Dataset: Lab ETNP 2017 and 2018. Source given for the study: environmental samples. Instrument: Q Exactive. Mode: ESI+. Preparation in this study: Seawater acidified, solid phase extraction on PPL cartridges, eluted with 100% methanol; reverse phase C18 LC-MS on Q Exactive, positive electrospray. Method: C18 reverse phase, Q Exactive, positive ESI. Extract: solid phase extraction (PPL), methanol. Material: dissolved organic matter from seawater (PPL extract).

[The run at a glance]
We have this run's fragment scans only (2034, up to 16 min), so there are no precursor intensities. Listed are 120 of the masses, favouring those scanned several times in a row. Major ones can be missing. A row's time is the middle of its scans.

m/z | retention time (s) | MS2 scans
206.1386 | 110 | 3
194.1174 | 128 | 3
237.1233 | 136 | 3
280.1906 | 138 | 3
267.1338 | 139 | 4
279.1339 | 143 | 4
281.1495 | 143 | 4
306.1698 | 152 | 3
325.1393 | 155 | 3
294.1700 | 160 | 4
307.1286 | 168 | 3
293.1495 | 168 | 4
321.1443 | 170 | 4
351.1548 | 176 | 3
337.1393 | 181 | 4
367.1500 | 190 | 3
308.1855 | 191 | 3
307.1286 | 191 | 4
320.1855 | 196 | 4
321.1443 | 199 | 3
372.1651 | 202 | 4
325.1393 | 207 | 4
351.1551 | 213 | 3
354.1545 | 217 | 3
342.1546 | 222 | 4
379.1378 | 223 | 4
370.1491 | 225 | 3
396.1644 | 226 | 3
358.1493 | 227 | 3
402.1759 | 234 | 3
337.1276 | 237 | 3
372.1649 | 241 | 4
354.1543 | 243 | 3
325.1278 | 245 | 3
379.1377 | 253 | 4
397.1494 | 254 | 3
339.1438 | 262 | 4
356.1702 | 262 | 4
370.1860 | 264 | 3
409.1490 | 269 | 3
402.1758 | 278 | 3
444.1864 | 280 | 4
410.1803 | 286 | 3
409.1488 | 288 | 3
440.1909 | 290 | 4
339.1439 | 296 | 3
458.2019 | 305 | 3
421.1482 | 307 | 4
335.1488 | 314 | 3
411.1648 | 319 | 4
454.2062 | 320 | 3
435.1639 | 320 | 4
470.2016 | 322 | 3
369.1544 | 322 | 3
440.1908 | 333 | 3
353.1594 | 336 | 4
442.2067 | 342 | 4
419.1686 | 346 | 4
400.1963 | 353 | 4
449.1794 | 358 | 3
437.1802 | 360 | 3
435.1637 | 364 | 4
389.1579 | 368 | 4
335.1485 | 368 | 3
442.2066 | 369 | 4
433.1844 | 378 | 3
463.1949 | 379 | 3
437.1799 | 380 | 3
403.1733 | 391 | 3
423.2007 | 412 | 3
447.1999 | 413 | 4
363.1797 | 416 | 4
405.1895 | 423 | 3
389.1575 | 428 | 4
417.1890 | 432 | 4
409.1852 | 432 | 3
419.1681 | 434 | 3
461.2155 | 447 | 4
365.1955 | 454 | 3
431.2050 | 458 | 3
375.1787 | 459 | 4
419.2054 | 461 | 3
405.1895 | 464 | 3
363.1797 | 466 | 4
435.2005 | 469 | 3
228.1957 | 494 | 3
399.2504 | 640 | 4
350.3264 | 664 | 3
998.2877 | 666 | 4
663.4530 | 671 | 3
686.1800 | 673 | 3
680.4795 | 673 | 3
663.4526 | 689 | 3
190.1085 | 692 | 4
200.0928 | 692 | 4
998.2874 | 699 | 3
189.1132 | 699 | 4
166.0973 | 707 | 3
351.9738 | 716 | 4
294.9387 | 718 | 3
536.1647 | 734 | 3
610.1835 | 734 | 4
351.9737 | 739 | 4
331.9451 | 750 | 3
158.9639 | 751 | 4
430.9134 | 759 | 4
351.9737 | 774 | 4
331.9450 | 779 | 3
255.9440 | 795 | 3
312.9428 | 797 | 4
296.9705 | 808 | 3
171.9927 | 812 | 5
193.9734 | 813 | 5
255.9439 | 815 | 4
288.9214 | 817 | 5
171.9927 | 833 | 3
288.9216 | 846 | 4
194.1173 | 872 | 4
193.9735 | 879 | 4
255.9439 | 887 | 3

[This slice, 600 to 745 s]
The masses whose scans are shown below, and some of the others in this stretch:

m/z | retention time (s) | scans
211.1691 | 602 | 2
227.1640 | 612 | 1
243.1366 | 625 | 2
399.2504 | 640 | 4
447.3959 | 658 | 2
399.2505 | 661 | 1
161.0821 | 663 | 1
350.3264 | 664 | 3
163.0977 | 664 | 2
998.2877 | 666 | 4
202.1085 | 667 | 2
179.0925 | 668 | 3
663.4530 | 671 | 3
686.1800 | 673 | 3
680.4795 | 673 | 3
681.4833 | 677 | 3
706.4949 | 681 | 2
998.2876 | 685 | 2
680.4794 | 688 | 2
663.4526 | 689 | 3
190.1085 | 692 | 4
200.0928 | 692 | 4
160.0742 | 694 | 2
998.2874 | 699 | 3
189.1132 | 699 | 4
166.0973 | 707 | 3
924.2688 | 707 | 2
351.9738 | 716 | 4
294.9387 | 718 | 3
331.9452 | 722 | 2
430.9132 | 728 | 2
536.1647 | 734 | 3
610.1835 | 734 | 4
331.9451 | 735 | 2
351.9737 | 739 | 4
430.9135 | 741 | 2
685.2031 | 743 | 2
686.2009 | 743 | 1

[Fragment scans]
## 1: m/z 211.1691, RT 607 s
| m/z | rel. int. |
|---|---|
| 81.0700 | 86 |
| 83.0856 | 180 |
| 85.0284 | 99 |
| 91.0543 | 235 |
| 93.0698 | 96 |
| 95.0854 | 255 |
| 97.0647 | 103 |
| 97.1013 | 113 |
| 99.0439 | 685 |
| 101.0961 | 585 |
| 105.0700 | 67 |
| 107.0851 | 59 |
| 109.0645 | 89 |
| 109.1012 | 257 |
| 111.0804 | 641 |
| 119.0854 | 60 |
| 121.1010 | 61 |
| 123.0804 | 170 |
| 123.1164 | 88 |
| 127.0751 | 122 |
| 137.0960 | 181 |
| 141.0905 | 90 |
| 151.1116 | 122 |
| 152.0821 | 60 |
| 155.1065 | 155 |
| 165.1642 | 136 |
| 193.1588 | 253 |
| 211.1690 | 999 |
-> Ion formula C13H23O2+; adduct and structure open. Confidence 1.00.
Peak formulas, by exact mass:
m/z 81.0700 C6H9+ (C7H14O2 lost)
m/z 83.0856 C6H11+ (C7H12O2 lost)
m/z 85.0284 C4H5O2+ (C9H18 lost)
m/z 91.0543 C7H7+
m/z 93.0698 C7H9+ (C6H14O2 lost)
m/z 95.0854 C7H11+ (C6H12O2 lost)
m/z 97.0647 C6H9O+ (C7H14O lost)
m/z 97.1013 C7H13+ (C6H10O2 lost)
m/z 99.0439 C5H7O2+ (C8H16 lost)
m/z 101.0961 C6H13O+ (C7H10O lost)
m/z 105.0700 C8H9+
m/z 107.0851 C8H11+ (C5H12O2 lost)
m/z 109.0645 C7H9O+ (C6H14O lost)
m/z 109.1012 C8H13+ (C5H10O2 lost)
m/z 111.0804 C7H11O+ (C6H12O lost)
m/z 121.1010 C9H13+ (C4H10O2 lost)
m/z 123.0804 C8H11O+ (C5H12O lost)
m/z 123.1164 C9H15+ (C4H8O2 lost)
m/z 127.0751 C7H11O2+ (C6H12 lost)
m/z 137.0960 C9H13O+ (C4H10O lost)
m/z 141.0905 C8H13O2+ (C5H10 lost)
m/z 151.1116 C10H15O+ (C3H8O lost)
m/z 155.1065 C9H15O2+ (C4H8 lost)
m/z 165.1642 C12H21+ (CH2O2 lost)
m/z 193.1588 C13H21O+ (H2O lost)
m/z 211.1690 C13H23O2+ (precursor)

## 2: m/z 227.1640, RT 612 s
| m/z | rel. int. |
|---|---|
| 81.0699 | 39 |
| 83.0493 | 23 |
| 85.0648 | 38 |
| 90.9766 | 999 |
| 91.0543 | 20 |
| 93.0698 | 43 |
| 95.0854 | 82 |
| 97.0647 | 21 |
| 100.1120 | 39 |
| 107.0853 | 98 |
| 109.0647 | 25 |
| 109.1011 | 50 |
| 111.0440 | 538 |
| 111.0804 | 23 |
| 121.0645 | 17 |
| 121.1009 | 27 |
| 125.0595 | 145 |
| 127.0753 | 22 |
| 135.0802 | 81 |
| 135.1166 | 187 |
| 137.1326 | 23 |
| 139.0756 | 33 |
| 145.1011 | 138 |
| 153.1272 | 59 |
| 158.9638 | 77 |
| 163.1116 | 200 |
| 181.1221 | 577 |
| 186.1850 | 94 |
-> Likely formula C13H22O3 ([M+H]+, ion C13H23O3+). Confidence 0.90.
Peak formulas, by exact mass:
m/z 93.0698 C7H9+ (C6H14O3 lost)
m/z 95.0854 C7H11+ (C6H12O3 lost)
m/z 107.0853 C8H11+ (C5H12O3 lost)
m/z 109.1011 C8H13+ (C5H10O3 lost)
m/z 111.0440 C6H7O2+ (C7H16O lost)
m/z 125.0595 C7H9O2+ (C6H14O lost)
m/z 135.1166 C10H15+ (C3H8O3 lost)
m/z 145.1011 C11H13+
m/z 153.1272 C10H17O+ (C3H6O2 lost)
m/z 163.1116 C11H15O+
m/z 181.1221 C11H17O2+ (C2H6O lost)

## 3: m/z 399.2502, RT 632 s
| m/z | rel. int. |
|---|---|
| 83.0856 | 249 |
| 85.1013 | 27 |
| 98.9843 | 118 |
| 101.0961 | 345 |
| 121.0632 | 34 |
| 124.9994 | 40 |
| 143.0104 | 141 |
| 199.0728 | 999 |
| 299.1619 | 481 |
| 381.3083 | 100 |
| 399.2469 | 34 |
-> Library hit: Tri(butoxyethyl)phosphate; C18H39O7P; [M+H]+; CCCCOCCOP(=O)(OCCOCCCC)OCCOCCCC.
Peak formulas, by exact mass:
m/z 83.0856 C6H11+
m/z 98.9843 H4O4P+
m/z 101.0961 C6H13O+ from *CCOCCCC
m/z 124.9994 C2H6O4P+
m/z 143.0104 C2H8O5P+
m/z 199.0728 C6H16O5P+
m/z 299.1619 C12H28O6P+ from *OP(=O)(OCCOCCCC)OCCOCCCC
m/z 399.2469 C18H40O7P+ (precursor)

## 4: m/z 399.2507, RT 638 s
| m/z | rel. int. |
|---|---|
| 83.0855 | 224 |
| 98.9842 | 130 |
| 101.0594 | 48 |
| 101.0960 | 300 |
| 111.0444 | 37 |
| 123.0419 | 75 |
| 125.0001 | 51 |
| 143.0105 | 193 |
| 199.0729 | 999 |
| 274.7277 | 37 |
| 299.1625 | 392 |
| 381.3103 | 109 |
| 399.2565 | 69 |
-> [M+H]+ of C18H39O7P. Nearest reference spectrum Tri(butoxyethyl)phosphate, CCCCOCCOP(=O)(OCCOCCCC)OCCOCCCC; the fit is partial, so an isomer is as likely.
Peak formulas, by exact mass:
m/z 83.0855 C6H11+
m/z 98.9842 H4O4P+
m/z 101.0960 C6H13O+
m/z 125.0001 C2H6O4P+
m/z 143.0105 C2H8O5P+
m/z 199.0729 C6H16O5P+
m/z 299.1625 C12H28O6P+ (C6H12O lost)

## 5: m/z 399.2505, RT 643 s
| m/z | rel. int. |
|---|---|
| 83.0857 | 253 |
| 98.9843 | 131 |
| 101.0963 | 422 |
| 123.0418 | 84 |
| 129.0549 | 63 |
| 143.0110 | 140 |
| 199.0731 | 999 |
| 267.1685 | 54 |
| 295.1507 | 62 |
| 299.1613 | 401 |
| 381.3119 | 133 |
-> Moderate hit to Tri(butoxyethyl)phosphate, O(CCOCCCC)P(=O)(OCCOCCCC)OCCOCCCC; C18H39O7P as [M+H]+. The formula is firmer than the structure.
Peak formulas, by exact mass:
m/z 83.0857 C6H11+
m/z 98.9843 H4O4P+
m/z 101.0963 C6H13O+
m/z 143.0110 C2H8O5P+
m/z 199.0731 C6H16O5P+
m/z 299.1613 C12H28O6P+ (C6H12O lost)

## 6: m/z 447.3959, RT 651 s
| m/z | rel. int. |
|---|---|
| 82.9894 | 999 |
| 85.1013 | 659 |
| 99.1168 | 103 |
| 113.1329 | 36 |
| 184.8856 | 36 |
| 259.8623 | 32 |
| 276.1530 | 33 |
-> Ion formula probably C26H56O3P+. Confidence 0.56.
Peak formulas, by exact mass:
m/z 82.9894 H4O3P+
m/z 85.1013 C6H13+
m/z 99.1168 C7H15+
Structure candidates for C26H55O3P [M+H]+, most likely first:
0.21 ditridecyl hydrogen phosphite, CCCCCCCCCCCCCOP(O)OCCCCCCCCCCCCC
0.07 didodecyl ethyl phosphite, CCCCCCCCCCCCOP(OCC)OCCCCCCCCCCCC
0.72 none of these

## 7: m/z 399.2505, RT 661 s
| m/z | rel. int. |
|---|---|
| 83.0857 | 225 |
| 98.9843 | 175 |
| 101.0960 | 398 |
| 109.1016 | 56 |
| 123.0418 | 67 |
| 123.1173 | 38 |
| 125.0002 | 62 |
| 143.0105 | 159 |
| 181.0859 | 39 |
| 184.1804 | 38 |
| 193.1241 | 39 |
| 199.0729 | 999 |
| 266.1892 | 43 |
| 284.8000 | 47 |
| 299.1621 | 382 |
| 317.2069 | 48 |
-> C18H39O7P, [M+H]+: Tri(butoxyethyl)phosphate or an isomer (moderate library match). CCCCOCCOP(=O)(OCCOCCCC)OCCOCCCC.
Peak formulas, by exact mass:
m/z 83.0857 C6H11+
m/z 98.9843 H4O4P+
m/z 101.0960 C6H13O+
m/z 125.0002 C2H6O4P+
m/z 143.0105 C2H8O5P+
m/z 199.0729 C6H16O5P+
m/z 299.1621 C12H28O6P+ (C6H12O lost)

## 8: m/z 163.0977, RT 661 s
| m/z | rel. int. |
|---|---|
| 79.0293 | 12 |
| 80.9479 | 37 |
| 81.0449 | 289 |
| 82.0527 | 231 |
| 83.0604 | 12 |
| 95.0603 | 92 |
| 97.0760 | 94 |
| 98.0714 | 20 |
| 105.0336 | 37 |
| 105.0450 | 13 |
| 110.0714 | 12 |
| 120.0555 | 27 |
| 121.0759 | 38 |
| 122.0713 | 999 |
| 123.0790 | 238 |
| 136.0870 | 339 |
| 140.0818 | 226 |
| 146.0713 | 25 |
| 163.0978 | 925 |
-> Ion formula C8H11N4+; adduct and structure open. Confidence 1.00.
Peak formulas, by exact mass:
m/z 81.0449 C4H5N2+ (C4H6N2 lost)
m/z 95.0603 C5H7N2+ (C3H4N2 lost)
m/z 97.0760 C5H9N2+ (C3H2N2 lost)
m/z 122.0713 C6H8N3+ (C2H3N lost)
m/z 123.0790 C6H9N3+•
m/z 136.0870 C7H10N3+ (HCN lost)
m/z 163.0978 C8H11N4+ (precursor)

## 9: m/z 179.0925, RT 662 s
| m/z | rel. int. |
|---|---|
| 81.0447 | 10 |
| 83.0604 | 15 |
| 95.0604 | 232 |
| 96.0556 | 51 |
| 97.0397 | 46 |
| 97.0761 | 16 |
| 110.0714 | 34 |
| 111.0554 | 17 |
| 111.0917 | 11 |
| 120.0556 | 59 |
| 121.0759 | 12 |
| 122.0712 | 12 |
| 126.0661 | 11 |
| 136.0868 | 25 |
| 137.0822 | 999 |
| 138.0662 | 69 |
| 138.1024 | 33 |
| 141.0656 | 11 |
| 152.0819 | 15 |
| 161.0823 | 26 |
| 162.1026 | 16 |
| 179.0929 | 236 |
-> Ion formula C8H11N4O+; adduct and structure open. Confidence 1.00.
Peak formulas, by exact mass:
m/z 95.0604 C5H7N2+ (C3H4N2O lost)
m/z 96.0556 C4H6N3+ (C4H5NO lost)
m/z 97.0397 C4H5N2O+ (C4H6N2 lost)
m/z 120.0556 C6H6N3+ (C2H5NO lost)
m/z 137.0822 C6H9N4+ (C2H2O lost)
m/z 138.0662 C6H8N3O+ (C2H3N lost)
m/z 179.0929 C8H11N4O+ (precursor)

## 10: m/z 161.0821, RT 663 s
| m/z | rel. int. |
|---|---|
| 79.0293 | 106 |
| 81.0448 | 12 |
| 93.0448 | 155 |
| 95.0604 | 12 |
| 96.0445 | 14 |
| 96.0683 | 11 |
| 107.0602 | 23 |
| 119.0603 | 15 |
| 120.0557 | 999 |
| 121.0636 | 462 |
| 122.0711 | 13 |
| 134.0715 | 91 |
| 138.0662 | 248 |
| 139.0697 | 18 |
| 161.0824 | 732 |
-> Ion formula C8H9N4+; adduct and structure open. Confidence 1.00.
Peak formulas, by exact mass:
m/z 79.0293 C4H3N2+ (C4H6N2 lost)
m/z 93.0448 C5H5N2+ (C3H4N2 lost)
m/z 120.0557 C6H6N3+ (C2H3N lost)
m/z 121.0636 C6H7N3+•
m/z 134.0715 C7H8N3+ (HCN lost)
m/z 161.0824 C8H9N4+ (precursor)

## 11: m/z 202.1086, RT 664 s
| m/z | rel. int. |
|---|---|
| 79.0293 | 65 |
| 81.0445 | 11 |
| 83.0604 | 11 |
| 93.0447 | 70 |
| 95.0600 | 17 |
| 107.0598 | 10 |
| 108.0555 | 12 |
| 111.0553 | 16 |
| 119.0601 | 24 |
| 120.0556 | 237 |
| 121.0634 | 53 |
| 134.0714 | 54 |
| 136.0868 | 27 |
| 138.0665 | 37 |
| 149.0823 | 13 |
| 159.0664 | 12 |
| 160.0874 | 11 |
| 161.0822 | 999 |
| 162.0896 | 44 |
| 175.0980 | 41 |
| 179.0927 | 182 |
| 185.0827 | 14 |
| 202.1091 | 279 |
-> Ion formula C10H12N5+; adduct and structure open. Confidence 0.99.
Peak formulas, by exact mass:
m/z 79.0293 C4H3N2+ (C6H9N3 lost)
m/z 93.0447 C5H5N2+ (C5H7N3 lost)
m/z 120.0556 C6H6N3+ (C4H6N2 lost)
m/z 134.0714 C7H8N3+ (C3H4N2 lost)
m/z 161.0822 C8H9N4+ (C2H3N lost)
m/z 175.0980 C9H11N4+ (HCN lost)
m/z 202.1091 C10H12N5+ (precursor)

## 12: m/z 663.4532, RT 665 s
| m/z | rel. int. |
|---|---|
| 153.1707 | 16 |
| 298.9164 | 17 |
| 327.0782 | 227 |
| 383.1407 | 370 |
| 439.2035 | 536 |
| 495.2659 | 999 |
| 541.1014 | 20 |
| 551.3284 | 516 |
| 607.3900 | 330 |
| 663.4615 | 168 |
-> Putatively Tris(2,4-di-tert-butylphenyl)phosphate (C42H63O4P, [M+H]+): CC(C)(C)c1ccc(OP(=O)(Oc2ccc(C(C)(C)C)cc2C(C)(C)C)Oc2ccc(C(C)(C)C)cc2C(C)(C)C)c(C(C)(C)C)c1.
Peak formulas, by exact mass:
m/z 383.1407 C22H24O4P+
m/z 439.2035 C26H32O4P+
m/z 495.2659 C30H40O4P+ (C12H24 lost)
m/z 551.3284 C34H48O4P+ (C8H16 lost)
m/z 607.3900 C38H56O4P+ (C4H8 lost)

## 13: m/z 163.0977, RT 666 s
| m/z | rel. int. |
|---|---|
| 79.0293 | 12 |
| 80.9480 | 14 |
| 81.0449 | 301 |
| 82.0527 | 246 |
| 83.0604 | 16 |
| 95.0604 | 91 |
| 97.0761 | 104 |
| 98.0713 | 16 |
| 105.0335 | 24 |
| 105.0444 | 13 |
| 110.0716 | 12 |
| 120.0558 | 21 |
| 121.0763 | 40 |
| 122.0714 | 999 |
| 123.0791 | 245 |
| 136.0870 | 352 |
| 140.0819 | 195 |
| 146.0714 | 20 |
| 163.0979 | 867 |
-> Ion formula C8H11N4+; adduct and structure open. Confidence 1.00.
Peak formulas, by exact mass:
m/z 81.0449 C4H5N2+ (C4H6N2 lost)
m/z 95.0604 C5H7N2+ (C3H4N2 lost)
m/z 97.0761 C5H9N2+ (C3H2N2 lost)
m/z 121.0763 C7H9N2+ (CH2N2 lost)
m/z 122.0714 C6H8N3+ (C2H3N lost)
m/z 123.0791 C6H9N3+•
m/z 136.0870 C7H10N3+ (HCN lost)
m/z 163.0979 C8H11N4+ (precursor)

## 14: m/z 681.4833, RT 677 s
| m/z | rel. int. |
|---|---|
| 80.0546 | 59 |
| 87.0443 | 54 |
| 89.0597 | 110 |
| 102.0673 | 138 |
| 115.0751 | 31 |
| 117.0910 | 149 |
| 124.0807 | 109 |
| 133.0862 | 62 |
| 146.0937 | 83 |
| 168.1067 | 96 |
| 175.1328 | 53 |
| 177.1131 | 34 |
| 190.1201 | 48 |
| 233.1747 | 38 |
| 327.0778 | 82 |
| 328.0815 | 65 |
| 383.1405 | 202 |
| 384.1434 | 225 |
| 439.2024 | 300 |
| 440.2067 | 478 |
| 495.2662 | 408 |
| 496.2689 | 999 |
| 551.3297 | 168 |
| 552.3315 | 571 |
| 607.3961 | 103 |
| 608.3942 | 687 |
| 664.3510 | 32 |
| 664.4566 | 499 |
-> Ion formula probably C42H67NO4P+. What was isolated is the M+1 isotope of that ion.

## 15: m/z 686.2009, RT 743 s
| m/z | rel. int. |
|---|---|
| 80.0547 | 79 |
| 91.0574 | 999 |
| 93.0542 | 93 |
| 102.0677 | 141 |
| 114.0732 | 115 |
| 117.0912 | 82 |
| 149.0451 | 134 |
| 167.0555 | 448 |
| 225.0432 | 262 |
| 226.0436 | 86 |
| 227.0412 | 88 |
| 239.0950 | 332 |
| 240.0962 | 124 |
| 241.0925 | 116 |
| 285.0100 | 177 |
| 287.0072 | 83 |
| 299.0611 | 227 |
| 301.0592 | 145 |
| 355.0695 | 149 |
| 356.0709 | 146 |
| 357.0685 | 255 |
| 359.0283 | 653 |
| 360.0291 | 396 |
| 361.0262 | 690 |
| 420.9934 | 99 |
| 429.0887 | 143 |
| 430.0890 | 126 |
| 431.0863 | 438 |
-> Low-mass fragments fit 117.0912 C6H13O2+, 93.0542 C3H9O3+.

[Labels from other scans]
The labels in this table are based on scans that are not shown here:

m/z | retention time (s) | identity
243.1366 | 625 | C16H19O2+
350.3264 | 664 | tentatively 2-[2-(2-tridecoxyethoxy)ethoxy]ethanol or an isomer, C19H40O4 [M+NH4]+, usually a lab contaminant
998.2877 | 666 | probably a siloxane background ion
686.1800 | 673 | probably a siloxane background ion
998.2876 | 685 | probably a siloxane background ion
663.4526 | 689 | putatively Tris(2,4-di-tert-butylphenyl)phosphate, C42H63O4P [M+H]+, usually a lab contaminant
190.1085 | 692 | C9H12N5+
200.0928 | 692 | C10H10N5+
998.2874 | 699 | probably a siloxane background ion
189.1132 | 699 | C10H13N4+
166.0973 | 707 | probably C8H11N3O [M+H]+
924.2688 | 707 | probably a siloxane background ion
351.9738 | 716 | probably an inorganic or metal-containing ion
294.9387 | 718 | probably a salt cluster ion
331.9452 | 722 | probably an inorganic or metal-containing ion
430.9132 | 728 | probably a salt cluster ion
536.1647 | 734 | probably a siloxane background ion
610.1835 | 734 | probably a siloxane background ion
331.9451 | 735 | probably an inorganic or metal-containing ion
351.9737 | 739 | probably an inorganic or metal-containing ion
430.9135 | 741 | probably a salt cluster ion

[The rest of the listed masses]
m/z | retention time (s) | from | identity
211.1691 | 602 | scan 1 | C13H23O2+
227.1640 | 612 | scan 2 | probably C13H22O3 [M+H]+
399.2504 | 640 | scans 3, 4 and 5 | putatively Tri(butoxyethyl)phosphate, C18H39O7P [M+H]+, usually a lab contaminant
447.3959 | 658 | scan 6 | tentatively C26H56O3P+
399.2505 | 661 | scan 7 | tentatively Tri(butoxyethyl)phosphate or an isomer, C18H39O7P [M+H]+, usually a lab contaminant
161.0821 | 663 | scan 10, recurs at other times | C8H9N4+ (perhaps background, or a peak's tail)
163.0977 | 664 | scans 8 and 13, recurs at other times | C8H11N4+ (perhaps background, or a peak's tail)
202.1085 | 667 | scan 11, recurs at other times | C10H12N5+ (perhaps background, or a peak's tail)
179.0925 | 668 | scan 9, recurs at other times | C8H11N4O+ (perhaps background, or a peak's tail)
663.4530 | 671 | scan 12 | putatively Tris(2,4-di-tert-butylphenyl)phosphate, C42H63O4P [M+H]+, usually a lab contaminant
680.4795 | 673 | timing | probably [M+NH4]+ of the molecule that gives 663.4530 (putatively Tris(2,4-di-tert-butylphenyl)phosphate), usually a lab contaminant
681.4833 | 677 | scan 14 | perhaps an isotope peak of C42H67NO4P+
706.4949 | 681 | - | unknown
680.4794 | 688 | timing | probably [M+NH4]+ of the molecule that gives 663.4526 (putatively Tris(2,4-di-tert-butylphenyl)phosphate), usually a lab contaminant
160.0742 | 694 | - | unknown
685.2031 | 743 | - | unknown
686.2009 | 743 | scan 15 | unknown

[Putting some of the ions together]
- At 671 s, 2 masses probably come from one molecule, putatively Tris(2,4-di-tert-butylphenyl)phosphate (C42H63O4P), usually a lab contaminant: 663.4530 [M+H]+ and 680.4795 [M+NH4]+.
- At 689 s, 2 masses probably come from one molecule, putatively Tris(2,4-di-tert-butylphenyl)phosphate (C42H63O4P), usually a lab contaminant: 663.4526 [M+H]+ and 680.4794 [M+NH4]+.